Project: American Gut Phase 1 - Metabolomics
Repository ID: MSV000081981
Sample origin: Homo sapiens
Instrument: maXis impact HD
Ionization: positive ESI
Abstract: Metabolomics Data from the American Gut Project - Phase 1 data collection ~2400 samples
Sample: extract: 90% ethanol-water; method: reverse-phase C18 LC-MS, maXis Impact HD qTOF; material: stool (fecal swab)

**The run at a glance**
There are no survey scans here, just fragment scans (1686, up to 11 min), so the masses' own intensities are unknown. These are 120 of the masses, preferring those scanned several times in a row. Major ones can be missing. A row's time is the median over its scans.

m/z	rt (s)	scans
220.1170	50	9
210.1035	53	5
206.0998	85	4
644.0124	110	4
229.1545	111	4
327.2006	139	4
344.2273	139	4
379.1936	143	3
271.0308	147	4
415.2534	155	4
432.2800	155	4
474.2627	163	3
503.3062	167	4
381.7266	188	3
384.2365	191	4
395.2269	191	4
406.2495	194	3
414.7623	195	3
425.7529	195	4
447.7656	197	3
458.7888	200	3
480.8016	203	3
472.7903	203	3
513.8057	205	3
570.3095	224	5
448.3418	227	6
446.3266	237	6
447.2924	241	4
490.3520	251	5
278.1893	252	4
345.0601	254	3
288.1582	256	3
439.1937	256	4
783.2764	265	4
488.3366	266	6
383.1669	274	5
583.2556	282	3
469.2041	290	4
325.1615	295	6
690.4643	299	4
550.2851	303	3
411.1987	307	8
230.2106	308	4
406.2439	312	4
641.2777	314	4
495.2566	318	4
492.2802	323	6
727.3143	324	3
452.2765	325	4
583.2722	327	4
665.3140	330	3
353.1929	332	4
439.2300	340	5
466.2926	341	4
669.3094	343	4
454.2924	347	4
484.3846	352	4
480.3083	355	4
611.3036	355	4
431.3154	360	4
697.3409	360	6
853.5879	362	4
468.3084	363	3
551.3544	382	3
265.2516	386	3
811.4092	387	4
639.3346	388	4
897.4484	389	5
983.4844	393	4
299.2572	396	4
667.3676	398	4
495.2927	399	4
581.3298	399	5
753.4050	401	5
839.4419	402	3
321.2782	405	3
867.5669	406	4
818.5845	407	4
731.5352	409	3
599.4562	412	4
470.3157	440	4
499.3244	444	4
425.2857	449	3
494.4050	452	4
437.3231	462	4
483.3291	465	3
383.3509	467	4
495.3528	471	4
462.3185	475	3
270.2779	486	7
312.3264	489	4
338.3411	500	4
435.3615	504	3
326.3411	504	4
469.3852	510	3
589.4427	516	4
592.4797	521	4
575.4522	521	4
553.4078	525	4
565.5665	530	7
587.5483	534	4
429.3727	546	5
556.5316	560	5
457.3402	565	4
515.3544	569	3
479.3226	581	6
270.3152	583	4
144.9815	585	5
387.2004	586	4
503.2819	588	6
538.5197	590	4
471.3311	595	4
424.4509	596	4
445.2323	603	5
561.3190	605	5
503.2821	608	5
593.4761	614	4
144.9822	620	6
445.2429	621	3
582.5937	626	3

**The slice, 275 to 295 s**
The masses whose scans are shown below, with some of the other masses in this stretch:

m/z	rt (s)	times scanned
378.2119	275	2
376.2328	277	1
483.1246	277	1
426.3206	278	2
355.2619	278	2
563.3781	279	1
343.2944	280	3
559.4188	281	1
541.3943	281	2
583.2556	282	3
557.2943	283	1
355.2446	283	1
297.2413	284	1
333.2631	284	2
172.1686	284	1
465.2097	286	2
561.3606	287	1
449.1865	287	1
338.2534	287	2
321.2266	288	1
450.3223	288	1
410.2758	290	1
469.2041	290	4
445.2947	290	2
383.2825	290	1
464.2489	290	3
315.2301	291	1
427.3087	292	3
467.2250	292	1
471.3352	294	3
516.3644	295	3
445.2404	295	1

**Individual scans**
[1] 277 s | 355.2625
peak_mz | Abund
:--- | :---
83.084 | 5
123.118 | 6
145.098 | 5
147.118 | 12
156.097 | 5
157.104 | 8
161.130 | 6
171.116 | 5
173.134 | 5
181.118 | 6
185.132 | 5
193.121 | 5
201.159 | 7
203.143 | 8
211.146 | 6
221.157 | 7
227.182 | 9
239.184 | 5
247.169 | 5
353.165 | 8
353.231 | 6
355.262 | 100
Ion formula probably C24H35O2+. May be an in-source fragment.

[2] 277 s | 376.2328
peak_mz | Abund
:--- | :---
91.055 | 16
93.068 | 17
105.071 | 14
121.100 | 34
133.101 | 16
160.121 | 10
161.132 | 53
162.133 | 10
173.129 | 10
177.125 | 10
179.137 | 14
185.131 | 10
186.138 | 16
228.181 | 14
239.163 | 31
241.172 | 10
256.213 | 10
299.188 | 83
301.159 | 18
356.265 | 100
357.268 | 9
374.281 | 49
Ion formula probably C18H34NO7+. This scan alone may not settle the call.

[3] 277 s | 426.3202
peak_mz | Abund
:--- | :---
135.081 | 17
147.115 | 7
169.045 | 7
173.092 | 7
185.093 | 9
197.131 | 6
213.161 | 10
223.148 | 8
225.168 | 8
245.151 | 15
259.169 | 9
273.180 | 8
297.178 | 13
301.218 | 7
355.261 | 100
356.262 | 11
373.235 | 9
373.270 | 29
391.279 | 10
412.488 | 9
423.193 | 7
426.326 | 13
[M+NH4]+ of C24H40O5; a weak lead is cholic acid, CC(CCC(=O)O)C1CCC2C3C(O)CC4CC(O)CCC4(C)C3CC(O)C12C or something close to it. Class: Steroids and steroid derivatives.
Peak formulas, by exact mass:
- 355.261 C24H35O2+
- 223.148 C17H19+

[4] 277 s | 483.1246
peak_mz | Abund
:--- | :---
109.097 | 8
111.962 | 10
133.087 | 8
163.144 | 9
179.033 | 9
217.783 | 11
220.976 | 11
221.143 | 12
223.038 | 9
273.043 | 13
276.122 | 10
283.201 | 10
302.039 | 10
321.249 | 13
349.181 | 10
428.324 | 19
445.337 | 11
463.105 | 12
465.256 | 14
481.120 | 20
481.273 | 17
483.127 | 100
Ion formula probably C23H24NaO10+. Another ion of the same compound would help confirm this. Much of the strong signal is not assigned to this ion.

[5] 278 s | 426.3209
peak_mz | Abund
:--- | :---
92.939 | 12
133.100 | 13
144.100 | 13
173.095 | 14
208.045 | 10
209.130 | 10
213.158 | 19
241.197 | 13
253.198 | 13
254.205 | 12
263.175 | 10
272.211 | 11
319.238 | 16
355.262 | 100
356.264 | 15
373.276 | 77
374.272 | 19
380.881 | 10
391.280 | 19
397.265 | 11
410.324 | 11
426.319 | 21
[M+NH4]+ of C24H40O5; a weak lead is cholic acid, CC(CCC(=O)O)C1CCC2C3C(O)CC4CC(O)CCC4(C)C3CC(O)C12C or something close to it.

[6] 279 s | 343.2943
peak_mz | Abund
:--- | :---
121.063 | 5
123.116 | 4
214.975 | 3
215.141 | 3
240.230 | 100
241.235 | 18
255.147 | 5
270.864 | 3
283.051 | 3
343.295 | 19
The ion is C19H39N2O3+. This scan alone may not settle the call.

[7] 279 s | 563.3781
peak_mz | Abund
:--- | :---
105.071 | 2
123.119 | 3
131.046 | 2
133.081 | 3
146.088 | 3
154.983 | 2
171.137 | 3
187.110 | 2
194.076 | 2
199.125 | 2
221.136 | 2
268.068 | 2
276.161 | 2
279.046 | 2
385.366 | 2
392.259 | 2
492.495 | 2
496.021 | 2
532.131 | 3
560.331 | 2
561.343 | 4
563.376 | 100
Ion formula probably C27H56NaO10+. Another ion of the same compound would help confirm this.

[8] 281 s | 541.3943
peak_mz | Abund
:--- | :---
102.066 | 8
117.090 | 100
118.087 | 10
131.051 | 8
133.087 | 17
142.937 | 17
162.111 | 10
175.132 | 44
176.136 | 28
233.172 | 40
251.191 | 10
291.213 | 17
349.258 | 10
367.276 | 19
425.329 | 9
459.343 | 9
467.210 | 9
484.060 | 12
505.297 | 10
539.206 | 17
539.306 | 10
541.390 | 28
[M+H]+ of C27H56O10, probably PPG (9), CC(O)COC(C)COC(C)COC(C)COC(C)COC(C)COC(C)COC(C)COC(C)CO.

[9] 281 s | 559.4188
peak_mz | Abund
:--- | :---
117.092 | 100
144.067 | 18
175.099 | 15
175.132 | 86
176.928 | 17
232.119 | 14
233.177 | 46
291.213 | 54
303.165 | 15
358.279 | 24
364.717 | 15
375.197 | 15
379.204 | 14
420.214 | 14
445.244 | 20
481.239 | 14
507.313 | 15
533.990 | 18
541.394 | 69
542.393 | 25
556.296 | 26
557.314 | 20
Neutral losses: NH3 to 542.393. No confident formula. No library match.

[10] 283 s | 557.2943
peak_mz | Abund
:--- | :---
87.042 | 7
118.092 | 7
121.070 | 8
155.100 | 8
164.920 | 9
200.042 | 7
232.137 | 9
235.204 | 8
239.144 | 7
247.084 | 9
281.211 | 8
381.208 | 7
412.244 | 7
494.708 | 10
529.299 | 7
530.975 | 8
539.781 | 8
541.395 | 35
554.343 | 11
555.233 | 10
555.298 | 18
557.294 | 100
Neutral losses: CO to 529.299. No confident formula. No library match.

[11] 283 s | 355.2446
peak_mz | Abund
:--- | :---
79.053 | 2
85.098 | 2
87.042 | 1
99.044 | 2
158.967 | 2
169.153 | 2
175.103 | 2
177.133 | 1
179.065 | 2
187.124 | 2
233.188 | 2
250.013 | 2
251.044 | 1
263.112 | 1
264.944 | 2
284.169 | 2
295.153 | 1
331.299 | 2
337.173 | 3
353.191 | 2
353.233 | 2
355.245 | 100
Ion formula probably C18H36NaO5+. Another ion of the same compound would help confirm this.

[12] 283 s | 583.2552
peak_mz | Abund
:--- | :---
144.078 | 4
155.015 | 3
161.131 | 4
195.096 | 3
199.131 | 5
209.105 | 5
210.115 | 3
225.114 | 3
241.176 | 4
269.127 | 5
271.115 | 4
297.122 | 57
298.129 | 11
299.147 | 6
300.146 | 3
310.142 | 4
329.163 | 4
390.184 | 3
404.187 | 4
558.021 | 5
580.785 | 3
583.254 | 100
C33H35N4O6+; most likely C33H34N4O6 as [M+H]+. No structure assigned.
Peak formulas, by exact mass:
- 583.254 precursor
- 404.187 C25H26NO4+
- 390.184 C28H24NO+
- 329.163 C22H21N2O+
- 310.142 C19H20NO3+
- 299.147 C15H23O6+
- 298.129 C14H20NO6+
- 297.122 C17H17N2O3+
- 269.127 C16H17N2O2+
- 225.114 C13H13N4+
- 195.096 C6H15N2O5+
- 161.131 C12H17+

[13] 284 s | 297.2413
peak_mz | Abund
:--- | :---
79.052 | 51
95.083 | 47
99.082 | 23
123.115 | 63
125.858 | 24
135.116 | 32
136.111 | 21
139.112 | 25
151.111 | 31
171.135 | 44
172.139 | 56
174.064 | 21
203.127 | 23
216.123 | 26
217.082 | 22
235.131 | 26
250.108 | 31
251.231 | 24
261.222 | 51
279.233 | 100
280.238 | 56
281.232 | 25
Low-mass fragments fit 139.112 C9H15O+, 135.116 C10H15+. No confident formula. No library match.

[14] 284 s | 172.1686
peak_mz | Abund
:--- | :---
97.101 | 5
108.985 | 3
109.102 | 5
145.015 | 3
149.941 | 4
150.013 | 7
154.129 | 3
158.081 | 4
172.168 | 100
Ion formula probably C10H22NO+. This scan alone may not settle the call.

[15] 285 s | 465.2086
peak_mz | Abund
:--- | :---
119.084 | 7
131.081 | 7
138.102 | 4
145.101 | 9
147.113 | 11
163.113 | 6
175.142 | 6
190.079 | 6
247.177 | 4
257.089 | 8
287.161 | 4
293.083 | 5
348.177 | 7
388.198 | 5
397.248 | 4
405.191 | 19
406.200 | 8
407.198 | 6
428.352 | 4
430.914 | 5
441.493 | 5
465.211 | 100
Ion formula probably C22H34NaO9+. This scan alone may not settle the call.

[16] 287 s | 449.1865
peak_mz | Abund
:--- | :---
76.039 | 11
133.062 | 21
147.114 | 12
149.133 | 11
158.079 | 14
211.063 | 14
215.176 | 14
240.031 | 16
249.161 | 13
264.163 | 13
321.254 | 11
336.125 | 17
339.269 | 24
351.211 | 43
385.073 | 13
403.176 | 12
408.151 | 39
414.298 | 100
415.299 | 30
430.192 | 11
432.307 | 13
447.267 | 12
Neutral losses: H3PO4 to 351.211. Low-mass fragments fit 76.039 C2H6NO2+. No confident formula. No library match.

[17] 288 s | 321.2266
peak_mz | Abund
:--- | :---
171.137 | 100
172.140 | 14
[M+H]+ of C16H32O6, probably 2-[2-[2-(2-hydroxyethoxy)ethoxy]ethoxy]ethyl octanoate, CCCCCCCC(=O)OCCOCCOCCOCCO.
Chance of each structure for C16H32O6 [M+H]+:
- 80% 2-[2-[2-(2-hydroxyethoxy)ethoxy]ethoxy]ethyl octanoate, CCCCCCCC(=O)OCCOCCOCCOCCO
- 20% something else
Peak formulas, by exact mass:
- 171.137 C10H19O2+ (piece *CCOC(=O)CCCCCCC)

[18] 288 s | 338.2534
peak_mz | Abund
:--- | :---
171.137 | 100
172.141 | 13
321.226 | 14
Elutes with scan 17, and together they fit one molecule, C16H32O6, as [M+H]+ there and [M+NH4]+ here. [M+NH4]+ of C16H32O6, probably 2-[2-[2-(2-hydroxyethoxy)ethoxy]ethoxy]ethyl octanoate, CCCCCCCC(=O)OCCOCCOCCOCCO.
Chance of each structure for C16H32O6 [M+NH4]+:
- 70% 2-[2-[2-(2-hydroxyethoxy)ethoxy]ethoxy]ethyl octanoate, CCCCCCCC(=O)OCCOCCOCCOCCO
- 4% CCCCC(CC)C(=O)OCCOCCOCCOCCO
- 26% something else
Peak formulas, by exact mass:
- 321.226 C16H33O6+
- 171.137 C10H19O2+ (piece *CCOC(=O)CCCCCCC)

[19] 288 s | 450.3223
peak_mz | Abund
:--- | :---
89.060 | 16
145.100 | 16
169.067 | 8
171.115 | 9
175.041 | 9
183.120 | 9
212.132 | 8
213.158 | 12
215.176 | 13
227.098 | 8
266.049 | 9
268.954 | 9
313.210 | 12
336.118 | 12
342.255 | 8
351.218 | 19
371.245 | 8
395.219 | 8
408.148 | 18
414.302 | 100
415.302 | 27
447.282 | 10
Ion formula probably C26H44NO5+.

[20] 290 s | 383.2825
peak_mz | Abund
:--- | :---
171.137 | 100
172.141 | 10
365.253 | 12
Candidate ion formulas, none certain: C23H35N4O+ 0.19; C20H39N4OS+ 0.10. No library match.

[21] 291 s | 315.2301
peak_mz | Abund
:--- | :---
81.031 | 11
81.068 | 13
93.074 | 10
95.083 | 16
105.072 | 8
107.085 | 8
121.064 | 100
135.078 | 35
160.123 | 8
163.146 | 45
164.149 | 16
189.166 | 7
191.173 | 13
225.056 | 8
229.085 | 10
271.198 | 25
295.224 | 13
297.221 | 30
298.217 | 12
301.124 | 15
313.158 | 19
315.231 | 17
Ion formula probably C21H31O2+. Much of the strong signal is not assigned to this ion.

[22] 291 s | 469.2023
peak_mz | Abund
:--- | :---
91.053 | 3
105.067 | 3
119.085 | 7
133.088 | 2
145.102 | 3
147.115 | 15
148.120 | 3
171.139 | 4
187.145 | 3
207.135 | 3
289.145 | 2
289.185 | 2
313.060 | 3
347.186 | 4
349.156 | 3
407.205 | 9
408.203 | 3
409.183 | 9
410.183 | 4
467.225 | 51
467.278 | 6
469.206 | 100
Ion formula probably C21H34NaO10+. This scan alone may not settle the call.

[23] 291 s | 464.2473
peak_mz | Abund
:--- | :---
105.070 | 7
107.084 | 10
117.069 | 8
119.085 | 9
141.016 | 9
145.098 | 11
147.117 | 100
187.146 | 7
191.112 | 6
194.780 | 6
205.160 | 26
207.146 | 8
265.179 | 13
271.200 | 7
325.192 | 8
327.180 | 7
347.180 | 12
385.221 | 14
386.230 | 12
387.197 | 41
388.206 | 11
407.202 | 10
C21H38NO10+; most likely C21H34O10 as [M+NH4]+. No structure assigned. This scan alone may not settle the call.
Peak formulas, by exact mass:
- 386.230 C20H34O7+•
- 385.221 C20H33O7+
- 327.180 C17H27O6+
- 265.179 C16H25O3+
- 147.117 C11H15+
- 119.085 C9H11+
- 117.069 C9H9+
- 105.070 C8H9+

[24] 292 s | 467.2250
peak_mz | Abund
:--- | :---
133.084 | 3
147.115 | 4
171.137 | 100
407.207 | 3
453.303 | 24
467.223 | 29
Ion formula probably C22H36NaO9+. This scan alone may not settle the call.
Peak formulas, by exact mass:
- 171.137 C10H19O2+

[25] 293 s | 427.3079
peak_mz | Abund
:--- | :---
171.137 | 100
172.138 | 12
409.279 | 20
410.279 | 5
Candidate ion formulas, none certain: C24H43O6+ 0.13. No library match.

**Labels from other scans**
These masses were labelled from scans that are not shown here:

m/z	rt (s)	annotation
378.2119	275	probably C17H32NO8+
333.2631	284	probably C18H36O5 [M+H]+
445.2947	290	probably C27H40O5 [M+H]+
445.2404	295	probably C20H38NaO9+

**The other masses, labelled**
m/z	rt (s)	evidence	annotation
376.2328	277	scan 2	tentatively C18H34NO7+
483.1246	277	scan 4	tentatively C23H24NaO10+ (the spectrum may be mixed)
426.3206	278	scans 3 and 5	tentatively cholic acid or an isomer, C24H40O5 [M+NH4]+
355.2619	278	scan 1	tentatively C24H35O2+
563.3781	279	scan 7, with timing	probably [M+Na]+ of the molecule that gives 541.3943 (likely PPG (9)), usually a lab contaminant
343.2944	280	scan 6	probably C19H39N2O3+
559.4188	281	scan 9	unassigned
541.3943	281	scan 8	likely PPG (9), C27H56O10 [M+H]+, usually a lab contaminant
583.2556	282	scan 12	probably C33H34N4O6 [M+H]+
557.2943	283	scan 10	unassigned
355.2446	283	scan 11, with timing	probably [M+Na]+ of the molecule that gives 333.2631 (C18H36O5)
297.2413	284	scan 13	unassigned
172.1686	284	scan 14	tentatively C10H22NO+
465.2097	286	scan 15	tentatively C22H34NaO9+
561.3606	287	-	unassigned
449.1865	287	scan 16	unassigned
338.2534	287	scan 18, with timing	probably [M+NH4]+ of the molecule that gives 321.2266 (C16H32O6), usually a lab contaminant
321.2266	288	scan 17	likely 2-[2-[2-(2-hydroxyethoxy)ethoxy]ethoxy]ethyl octanoate, C16H32O6 [M+H]+, usually a lab contaminant
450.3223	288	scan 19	tentatively C26H44NO5+
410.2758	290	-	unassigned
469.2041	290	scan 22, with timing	probably [M+Na]+ of the molecule that gives 464.2489 (C21H34O10)
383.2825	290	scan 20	unassigned
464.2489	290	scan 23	probably C21H34O10 [M+NH4]+
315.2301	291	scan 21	tentatively C21H31O2+ (the spectrum may be mixed)
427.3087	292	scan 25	unassigned
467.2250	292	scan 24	tentatively C22H36NaO9+
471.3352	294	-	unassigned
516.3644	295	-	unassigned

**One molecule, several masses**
- At 281 s, 2 masses probably come from one molecule, likely PPG (9) (C27H56O10), usually a lab contaminant: 541.3943 [M+H]+ and 563.3781 [M+Na]+.
- At 284 s, 2 masses probably come from one molecule, C18H36O5: 333.2631 [M+H]+ and 355.2446 [M+Na]+.
- At 288 s, 2 masses probably come from one molecule, likely 2-[2-[2-(2-hydroxyethoxy)ethoxy]ethoxy]ethyl octanoate (C16H32O6), usually a lab contaminant: 321.2266 [M+H]+ and 338.2534 [M+NH4]+.
- At 290 s, 2 masses probably come from one molecule, C21H34O10: 464.2489 [M+NH4]+ and 469.2041 [M+Na]+.